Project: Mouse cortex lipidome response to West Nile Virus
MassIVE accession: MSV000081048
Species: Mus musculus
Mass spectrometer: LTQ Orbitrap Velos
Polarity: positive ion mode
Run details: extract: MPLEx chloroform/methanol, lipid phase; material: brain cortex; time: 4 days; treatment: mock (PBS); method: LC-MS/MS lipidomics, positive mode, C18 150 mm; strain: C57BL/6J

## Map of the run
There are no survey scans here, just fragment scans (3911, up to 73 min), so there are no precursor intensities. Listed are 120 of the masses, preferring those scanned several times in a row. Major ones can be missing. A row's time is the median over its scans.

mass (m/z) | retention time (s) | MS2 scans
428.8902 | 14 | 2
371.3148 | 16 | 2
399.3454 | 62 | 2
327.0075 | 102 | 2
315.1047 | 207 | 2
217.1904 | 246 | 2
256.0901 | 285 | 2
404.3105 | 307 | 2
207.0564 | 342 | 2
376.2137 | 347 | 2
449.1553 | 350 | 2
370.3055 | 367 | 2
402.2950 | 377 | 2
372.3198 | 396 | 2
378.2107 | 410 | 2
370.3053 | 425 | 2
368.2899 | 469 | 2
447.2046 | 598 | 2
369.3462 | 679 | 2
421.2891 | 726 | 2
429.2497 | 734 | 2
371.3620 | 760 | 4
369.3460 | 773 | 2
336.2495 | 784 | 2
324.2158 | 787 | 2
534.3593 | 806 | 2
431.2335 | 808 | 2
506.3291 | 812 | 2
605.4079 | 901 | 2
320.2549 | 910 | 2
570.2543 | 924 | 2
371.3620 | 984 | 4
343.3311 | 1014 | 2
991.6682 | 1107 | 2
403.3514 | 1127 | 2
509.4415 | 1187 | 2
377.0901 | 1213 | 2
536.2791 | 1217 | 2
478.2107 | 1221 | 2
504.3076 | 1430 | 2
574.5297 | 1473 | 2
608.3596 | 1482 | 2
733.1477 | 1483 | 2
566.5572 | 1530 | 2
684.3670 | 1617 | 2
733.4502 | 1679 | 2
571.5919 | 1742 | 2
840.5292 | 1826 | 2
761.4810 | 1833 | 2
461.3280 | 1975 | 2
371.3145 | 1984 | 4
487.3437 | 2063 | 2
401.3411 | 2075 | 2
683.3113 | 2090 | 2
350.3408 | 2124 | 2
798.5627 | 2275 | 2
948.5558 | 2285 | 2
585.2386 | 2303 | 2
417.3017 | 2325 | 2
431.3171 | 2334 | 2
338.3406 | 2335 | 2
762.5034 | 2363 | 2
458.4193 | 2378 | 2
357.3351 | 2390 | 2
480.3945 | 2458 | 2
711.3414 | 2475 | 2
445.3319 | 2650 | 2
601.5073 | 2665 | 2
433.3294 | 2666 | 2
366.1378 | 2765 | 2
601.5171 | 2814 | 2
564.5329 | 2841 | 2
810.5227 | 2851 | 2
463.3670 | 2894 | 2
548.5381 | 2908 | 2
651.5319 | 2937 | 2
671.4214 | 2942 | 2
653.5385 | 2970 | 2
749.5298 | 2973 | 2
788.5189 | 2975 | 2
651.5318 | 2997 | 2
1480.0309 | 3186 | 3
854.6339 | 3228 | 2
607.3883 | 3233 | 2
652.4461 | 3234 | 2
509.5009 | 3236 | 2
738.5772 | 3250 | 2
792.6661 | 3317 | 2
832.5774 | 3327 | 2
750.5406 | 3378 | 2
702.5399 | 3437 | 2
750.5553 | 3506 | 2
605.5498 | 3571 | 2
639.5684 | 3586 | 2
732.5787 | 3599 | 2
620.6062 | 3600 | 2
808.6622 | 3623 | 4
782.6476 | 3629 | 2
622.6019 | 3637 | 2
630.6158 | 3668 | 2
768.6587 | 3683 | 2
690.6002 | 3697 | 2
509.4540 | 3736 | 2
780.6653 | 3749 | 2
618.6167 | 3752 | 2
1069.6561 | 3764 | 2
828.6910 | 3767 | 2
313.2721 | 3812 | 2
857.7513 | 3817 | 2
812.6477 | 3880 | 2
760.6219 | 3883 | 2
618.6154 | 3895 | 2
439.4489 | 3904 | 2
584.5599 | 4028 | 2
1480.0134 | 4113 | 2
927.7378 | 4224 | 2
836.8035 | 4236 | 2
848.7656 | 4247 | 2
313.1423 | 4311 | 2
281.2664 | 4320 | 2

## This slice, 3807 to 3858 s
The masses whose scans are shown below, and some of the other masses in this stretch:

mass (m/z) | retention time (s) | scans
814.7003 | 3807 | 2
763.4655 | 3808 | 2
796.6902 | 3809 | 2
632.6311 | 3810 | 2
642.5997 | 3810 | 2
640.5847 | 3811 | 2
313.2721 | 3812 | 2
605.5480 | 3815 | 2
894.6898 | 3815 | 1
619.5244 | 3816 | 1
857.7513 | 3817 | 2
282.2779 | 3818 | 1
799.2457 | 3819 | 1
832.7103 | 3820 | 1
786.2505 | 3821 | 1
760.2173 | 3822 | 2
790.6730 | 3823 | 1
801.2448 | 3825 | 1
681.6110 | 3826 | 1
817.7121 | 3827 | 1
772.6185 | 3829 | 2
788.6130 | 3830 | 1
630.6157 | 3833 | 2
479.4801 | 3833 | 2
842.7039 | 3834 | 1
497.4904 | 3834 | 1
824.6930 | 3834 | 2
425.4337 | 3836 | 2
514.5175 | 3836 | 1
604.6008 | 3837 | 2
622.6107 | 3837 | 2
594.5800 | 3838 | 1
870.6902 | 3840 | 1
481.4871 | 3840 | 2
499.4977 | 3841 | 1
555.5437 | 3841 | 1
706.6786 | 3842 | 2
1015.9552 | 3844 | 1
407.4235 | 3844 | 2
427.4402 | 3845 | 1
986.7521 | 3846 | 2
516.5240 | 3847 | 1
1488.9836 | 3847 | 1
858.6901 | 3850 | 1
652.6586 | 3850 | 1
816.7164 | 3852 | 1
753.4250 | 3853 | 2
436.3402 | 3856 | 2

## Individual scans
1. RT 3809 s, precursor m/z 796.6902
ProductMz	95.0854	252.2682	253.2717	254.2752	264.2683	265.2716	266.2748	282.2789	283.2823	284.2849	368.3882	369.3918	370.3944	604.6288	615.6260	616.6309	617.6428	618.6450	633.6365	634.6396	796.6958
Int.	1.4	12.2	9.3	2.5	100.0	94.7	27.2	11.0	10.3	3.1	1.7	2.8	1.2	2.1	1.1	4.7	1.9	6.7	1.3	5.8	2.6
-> Tentative composition C48H92NO7+. The selected precursor is its M+2 isotope peak.

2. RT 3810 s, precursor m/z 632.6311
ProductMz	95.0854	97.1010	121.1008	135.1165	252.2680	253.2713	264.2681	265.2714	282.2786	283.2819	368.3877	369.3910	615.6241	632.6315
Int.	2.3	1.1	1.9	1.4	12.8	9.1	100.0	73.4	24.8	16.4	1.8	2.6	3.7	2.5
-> Fragments are those of a ceramide. Mass fits Cer 18:1;O2/24:0, C42H83NO3, as [M+H-H2O]+. Double-bond positions are not determined.
Peak formulas, by exact mass:
252.2680: C17H34N+
264.2681: C18H34N+
282.2786: C18H36NO+
632.6315: precursor

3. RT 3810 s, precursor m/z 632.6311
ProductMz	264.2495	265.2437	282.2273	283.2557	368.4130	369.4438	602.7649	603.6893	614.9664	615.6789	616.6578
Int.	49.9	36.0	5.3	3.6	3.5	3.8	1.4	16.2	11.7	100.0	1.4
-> The ion is C42H82NO2+. This scan alone may not settle the call. Some main peaks are unassigned, so the spectrum may be mixed.

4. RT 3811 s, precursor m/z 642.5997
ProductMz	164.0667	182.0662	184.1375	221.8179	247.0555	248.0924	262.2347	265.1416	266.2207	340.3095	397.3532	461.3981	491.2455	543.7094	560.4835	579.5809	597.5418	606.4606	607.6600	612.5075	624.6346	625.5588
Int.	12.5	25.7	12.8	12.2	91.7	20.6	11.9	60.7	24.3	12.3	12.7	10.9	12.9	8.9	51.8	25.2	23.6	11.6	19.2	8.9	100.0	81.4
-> Tentative composition C39H80NO5+.

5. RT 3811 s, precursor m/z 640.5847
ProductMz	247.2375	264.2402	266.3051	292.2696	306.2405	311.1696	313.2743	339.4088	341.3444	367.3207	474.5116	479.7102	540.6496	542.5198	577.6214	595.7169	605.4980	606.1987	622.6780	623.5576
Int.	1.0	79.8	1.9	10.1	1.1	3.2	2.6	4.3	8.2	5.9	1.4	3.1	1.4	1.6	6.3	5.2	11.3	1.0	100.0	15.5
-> Tentative composition C39H78NO5+. Some main peaks are unassigned, so the spectrum may be mixed.

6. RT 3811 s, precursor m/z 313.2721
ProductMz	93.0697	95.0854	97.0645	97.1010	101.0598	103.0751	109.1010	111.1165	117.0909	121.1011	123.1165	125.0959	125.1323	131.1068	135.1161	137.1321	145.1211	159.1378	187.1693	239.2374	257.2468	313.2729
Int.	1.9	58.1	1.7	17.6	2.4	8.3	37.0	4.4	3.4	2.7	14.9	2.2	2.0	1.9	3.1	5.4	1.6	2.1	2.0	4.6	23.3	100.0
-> The ion is C19H37O3+. Estimated probability 1.00.
Peak formulas, by exact mass:
95.0854: C7H11+
97.1010: C7H13+
101.0598: C5H9O2+
103.0751: C5H11O2+
109.1010: C8H13+
111.1165: C8H15+
117.0909: C6H13O2+
121.1011: C9H13+
123.1165: C9H15+
135.1161: C10H15+
137.1321: C10H17+
239.2374: C16H31O+ loss of C3H6O2
257.2468: C16H33O2+ loss of C3H4O
313.2729: precursor

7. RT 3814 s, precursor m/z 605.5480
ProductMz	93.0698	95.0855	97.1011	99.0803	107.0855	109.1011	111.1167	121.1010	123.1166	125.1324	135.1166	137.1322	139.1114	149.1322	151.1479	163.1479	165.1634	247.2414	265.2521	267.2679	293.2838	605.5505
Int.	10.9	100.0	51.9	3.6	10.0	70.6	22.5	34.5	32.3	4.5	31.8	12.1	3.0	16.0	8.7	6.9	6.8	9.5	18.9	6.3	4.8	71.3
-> Ion C39H73O4+, likely [M+H-H2O]+ of C39H74O5; structure open. Estimated probability 0.95.
Peak formulas, by exact mass:
93.0698: C7H9+
95.0855: C7H11+
97.1011: C7H13+
107.0855: C8H11+
109.1011: C8H13+
111.1167: C8H15+
121.1010: C9H13+
123.1166: C9H15+
125.1324: C9H17+
135.1166: C10H15+
137.1322: C10H17+
149.1322: C11H17+
151.1479: C11H19+
163.1479: C12H19+
165.1634: C12H21+
247.2414: C18H31+
265.2521: C18H33O+
267.2679: C18H35O+
293.2838: C20H37O+
605.5505: precursor

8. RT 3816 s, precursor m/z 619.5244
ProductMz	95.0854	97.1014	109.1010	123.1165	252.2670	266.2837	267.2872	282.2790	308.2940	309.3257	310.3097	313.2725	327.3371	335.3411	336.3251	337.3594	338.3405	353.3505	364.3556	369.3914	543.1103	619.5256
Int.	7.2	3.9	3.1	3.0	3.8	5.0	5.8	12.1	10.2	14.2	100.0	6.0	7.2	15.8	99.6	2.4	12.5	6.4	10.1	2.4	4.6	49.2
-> Low-mass fragments fit 95.0854 C7H11+. Formula candidates: C34H71N2O7+ 0.33. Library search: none.

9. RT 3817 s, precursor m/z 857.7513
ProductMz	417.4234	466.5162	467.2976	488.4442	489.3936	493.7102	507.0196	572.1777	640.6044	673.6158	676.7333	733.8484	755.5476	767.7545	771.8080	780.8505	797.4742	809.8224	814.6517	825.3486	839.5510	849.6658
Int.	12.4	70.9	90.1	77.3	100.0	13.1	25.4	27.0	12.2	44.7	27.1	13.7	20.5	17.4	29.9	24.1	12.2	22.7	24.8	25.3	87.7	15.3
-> Tentative composition C50H101N2O8+. This scan alone may not settle the call.

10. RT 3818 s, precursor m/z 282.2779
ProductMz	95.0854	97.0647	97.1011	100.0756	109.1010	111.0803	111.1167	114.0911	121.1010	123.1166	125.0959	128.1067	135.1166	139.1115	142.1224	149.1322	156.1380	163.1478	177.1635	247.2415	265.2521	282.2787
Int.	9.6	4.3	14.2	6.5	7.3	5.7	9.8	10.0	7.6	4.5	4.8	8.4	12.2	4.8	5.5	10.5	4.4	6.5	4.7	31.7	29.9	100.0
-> Tentatively the lipid FA 18:1 amide (C18H35NO, [M+H]+). Estimated probability 0.53.
Peak formulas, by exact mass:
95.0854: C7H11+
97.0647: C6H9O+
97.1011: C7H13+
100.0756: C5H10NO+
109.1010: C8H13+
111.0803: C7H11O+
111.1167: C8H15+
114.0911: C6H12NO+
121.1010: C9H13+
123.1166: C9H15+
125.0959: C8H13O+
128.1067: C7H14NO+
135.1166: C10H15+
139.1115: C9H15O+
142.1224: C8H16NO+
149.1322: C11H17+
156.1380: C9H18NO+
247.2415: C18H31+ loss of H2O + NH3
265.2521: C18H33O+ loss of NH3
282.2787: precursor

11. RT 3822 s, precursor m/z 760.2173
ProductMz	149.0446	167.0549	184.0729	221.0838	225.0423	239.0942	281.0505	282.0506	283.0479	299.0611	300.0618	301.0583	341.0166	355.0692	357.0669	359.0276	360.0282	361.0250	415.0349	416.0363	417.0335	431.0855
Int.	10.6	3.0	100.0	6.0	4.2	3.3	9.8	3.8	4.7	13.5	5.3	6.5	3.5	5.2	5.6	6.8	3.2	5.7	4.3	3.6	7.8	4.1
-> Likely siloxane background ion. Estimated probability 0.95.

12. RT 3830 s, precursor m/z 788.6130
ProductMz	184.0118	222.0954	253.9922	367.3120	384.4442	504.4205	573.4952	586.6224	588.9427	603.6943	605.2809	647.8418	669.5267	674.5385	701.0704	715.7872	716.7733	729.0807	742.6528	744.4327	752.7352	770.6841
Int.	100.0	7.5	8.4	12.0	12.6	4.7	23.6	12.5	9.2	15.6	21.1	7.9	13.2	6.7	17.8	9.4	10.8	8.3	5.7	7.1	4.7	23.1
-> Tentative composition C44H87NO8P+.

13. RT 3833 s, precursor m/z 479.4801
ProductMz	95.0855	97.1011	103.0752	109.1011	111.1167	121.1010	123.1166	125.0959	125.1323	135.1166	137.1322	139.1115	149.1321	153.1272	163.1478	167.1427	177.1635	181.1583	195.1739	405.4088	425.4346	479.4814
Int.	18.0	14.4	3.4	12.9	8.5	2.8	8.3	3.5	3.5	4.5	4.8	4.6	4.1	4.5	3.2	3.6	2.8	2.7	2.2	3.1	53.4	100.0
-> Tentative composition C32H63O2+. Estimated probability 0.58.
Peak formulas, by exact mass:
95.0855: C7H11+
97.1011: C7H13+
103.0752: C5H11O2+
109.1011: C8H13+
111.1167: C8H15+
121.1010: C9H13+
123.1166: C9H15+
125.0959: C8H13O+
125.1323: C9H17+
135.1166: C10H15+
137.1322: C10H17+
139.1115: C9H15O+
149.1321: C11H17+
153.1272: C10H17O+
163.1478: C12H19+
167.1427: C11H19O+
177.1635: C13H21+
181.1583: C12H21O+
195.1739: C13H23O+
405.4088: C28H53O+ loss of C4H10O
425.4346: C28H57O2+ loss of C4H6
479.4814: precursor

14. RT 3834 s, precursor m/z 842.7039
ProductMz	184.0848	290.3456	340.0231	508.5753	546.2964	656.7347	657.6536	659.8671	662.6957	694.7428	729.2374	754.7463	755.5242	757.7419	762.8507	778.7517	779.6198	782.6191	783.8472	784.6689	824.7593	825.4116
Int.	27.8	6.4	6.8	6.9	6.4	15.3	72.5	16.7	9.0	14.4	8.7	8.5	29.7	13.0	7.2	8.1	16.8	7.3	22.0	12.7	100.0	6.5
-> Tentative composition C49H96NO9+. Another ion of the same compound would help confirm this.

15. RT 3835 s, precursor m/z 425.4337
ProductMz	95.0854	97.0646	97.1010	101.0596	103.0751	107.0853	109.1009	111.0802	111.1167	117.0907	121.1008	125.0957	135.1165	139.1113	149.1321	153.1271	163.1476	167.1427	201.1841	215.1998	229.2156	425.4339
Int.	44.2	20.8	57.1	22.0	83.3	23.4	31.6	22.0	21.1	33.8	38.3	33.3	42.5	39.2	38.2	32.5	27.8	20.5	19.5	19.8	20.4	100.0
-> The ion is C28H57O2+. Estimated probability 0.98.
Peak formulas, by exact mass:
95.0854: C7H11+
97.0646: C6H9O+
97.1010: C7H13+
101.0596: C5H9O2+
103.0751: C5H11O2+
107.0853: C8H11+
109.1009: C8H13+
111.0802: C7H11O+
111.1167: C8H15+
117.0907: C6H13O2+
121.1008: C9H13+
125.0957: C8H13O+
135.1165: C10H15+
139.1113: C9H15O+
149.1321: C11H17+
153.1271: C10H17O+
163.1476: C12H19+
167.1427: C11H19O+
201.1841: C12H25O2+
215.1998: C13H27O2+
229.2156: C14H29O2+
425.4339: precursor

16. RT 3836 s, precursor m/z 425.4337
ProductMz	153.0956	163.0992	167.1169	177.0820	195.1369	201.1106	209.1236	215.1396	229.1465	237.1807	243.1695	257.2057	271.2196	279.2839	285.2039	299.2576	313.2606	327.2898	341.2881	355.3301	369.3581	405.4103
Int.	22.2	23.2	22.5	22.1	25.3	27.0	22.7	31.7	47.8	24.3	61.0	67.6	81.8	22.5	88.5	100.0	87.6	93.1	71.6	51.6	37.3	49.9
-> Tentative composition C28H57O2+. Some main peaks are unassigned, so the spectrum may be mixed.

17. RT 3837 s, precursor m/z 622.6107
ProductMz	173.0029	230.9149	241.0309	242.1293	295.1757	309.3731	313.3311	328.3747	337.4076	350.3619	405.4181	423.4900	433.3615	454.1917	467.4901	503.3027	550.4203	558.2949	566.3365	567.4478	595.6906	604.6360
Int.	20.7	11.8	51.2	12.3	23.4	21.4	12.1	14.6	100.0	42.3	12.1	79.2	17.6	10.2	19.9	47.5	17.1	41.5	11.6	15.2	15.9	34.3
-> Tentative composition C40H80NO3+. This scan alone may not settle the call. Some main peaks are unassigned, so the spectrum may be mixed.

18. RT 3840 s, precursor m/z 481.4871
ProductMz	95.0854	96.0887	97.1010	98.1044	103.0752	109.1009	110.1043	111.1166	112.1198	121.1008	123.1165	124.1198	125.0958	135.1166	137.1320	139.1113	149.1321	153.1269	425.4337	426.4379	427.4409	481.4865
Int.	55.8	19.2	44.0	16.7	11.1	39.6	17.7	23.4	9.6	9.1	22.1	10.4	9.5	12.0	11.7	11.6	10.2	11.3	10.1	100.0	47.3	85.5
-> Low-mass fragments fit 149.1321 C11H17+, 137.1320 C10H17+, 135.1166 C10H15+, 123.1165 C9H15+, 121.1008 C9H13+, 111.1166 C8H15+, 109.1009 C8H13+, 103.0752 C5H11O2+, 97.1010 C7H13+, 95.0854 C7H11+. No confident formula. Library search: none.

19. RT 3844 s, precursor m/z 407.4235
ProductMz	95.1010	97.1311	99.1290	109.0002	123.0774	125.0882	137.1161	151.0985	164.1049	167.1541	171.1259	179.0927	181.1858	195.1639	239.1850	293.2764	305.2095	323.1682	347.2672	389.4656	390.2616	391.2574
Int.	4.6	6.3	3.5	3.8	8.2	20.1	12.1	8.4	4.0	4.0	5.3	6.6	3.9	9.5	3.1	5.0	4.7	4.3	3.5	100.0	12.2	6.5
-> The ion is C28H55O+. This scan alone may not settle the call. Some main peaks are unassigned, so the spectrum may be mixed.

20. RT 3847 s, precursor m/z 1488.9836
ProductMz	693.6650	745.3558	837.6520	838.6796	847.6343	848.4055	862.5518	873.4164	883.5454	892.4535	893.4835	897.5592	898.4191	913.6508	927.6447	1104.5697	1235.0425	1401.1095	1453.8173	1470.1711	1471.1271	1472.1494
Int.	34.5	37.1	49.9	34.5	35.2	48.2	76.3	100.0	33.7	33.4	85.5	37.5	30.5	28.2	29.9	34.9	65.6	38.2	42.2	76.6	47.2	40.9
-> Tentative composition C83H144NO17P2+. Some main peaks are unassigned, so the spectrum may be mixed.

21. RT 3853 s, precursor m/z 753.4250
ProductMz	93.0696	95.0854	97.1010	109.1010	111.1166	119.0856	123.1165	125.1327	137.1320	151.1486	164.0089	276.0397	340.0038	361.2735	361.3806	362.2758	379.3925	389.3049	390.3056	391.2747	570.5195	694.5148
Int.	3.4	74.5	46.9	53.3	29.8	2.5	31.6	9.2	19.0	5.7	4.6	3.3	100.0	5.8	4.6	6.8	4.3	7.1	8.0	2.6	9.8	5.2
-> Low-mass fragments fit 151.1486 C11H19+, 137.1320 C10H17+, 125.1327 C9H17+, 123.1165 C9H15+, 111.1166 C8H15+, 109.1010 C8H13+, 97.1010 C7H13+, 95.0854 C7H11+. No confident formula. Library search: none.

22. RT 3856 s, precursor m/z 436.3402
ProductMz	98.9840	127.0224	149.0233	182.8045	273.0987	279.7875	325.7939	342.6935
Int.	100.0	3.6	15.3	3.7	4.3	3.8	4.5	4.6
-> Tentative composition C26H46NO4+. This scan alone may not settle the call. Some main peaks are unassigned, so the spectrum may be mixed.

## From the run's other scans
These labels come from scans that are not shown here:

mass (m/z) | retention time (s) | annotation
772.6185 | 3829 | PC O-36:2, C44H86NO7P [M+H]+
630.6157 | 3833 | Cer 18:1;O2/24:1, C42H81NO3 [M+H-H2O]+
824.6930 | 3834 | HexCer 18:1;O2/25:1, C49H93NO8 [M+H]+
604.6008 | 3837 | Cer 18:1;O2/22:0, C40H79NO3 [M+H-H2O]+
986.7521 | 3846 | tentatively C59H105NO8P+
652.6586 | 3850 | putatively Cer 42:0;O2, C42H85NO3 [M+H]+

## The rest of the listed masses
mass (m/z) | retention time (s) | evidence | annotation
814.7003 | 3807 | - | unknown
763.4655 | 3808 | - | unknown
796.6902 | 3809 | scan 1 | perhaps an isotope peak of C48H92NO7+
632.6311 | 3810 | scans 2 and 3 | Cer 18:1;O2/24:0, C42H83NO3 [M+H-H2O]+
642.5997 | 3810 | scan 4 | tentatively C39H80NO5+
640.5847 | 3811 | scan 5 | tentatively C39H78NO5+ (the spectrum may be mixed)
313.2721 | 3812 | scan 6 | C19H37O3+
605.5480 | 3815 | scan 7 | probably C39H74O5 [M+H-H2O]+
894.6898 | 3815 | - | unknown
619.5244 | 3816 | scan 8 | unknown
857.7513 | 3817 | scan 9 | tentatively C50H101N2O8+
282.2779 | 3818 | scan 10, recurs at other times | tentatively FA 18:1 amide, C18H35NO [M+H]+, usually a lab contaminant (perhaps background, or a peak's tail)
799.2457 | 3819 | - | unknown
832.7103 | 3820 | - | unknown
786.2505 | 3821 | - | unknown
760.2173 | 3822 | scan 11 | probably a siloxane background ion
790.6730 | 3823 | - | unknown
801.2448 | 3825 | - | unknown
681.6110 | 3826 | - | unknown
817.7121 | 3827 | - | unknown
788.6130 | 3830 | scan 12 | tentatively C44H87NO8P+
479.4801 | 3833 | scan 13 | tentatively C32H63O2+
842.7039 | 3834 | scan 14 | tentatively C49H96NO9+
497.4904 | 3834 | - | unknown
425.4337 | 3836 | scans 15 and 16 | C28H57O2+
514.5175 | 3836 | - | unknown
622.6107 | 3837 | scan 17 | tentatively C40H80NO3+ (the spectrum may be mixed)
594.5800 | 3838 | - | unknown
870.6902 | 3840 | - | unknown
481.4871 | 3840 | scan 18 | unknown
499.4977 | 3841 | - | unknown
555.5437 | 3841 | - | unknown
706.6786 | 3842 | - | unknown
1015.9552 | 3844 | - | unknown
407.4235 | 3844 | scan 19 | probably C28H55O+ (the spectrum may be mixed)
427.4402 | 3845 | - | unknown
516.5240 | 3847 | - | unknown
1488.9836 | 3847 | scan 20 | tentatively C83H144NO17P2+ (the spectrum may be mixed)
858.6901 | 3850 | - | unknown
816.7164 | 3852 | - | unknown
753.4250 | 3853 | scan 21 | unknown
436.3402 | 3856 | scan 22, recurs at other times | tentatively C26H46NO4+ (the spectrum may be mixed) (perhaps background, or a peak's tail)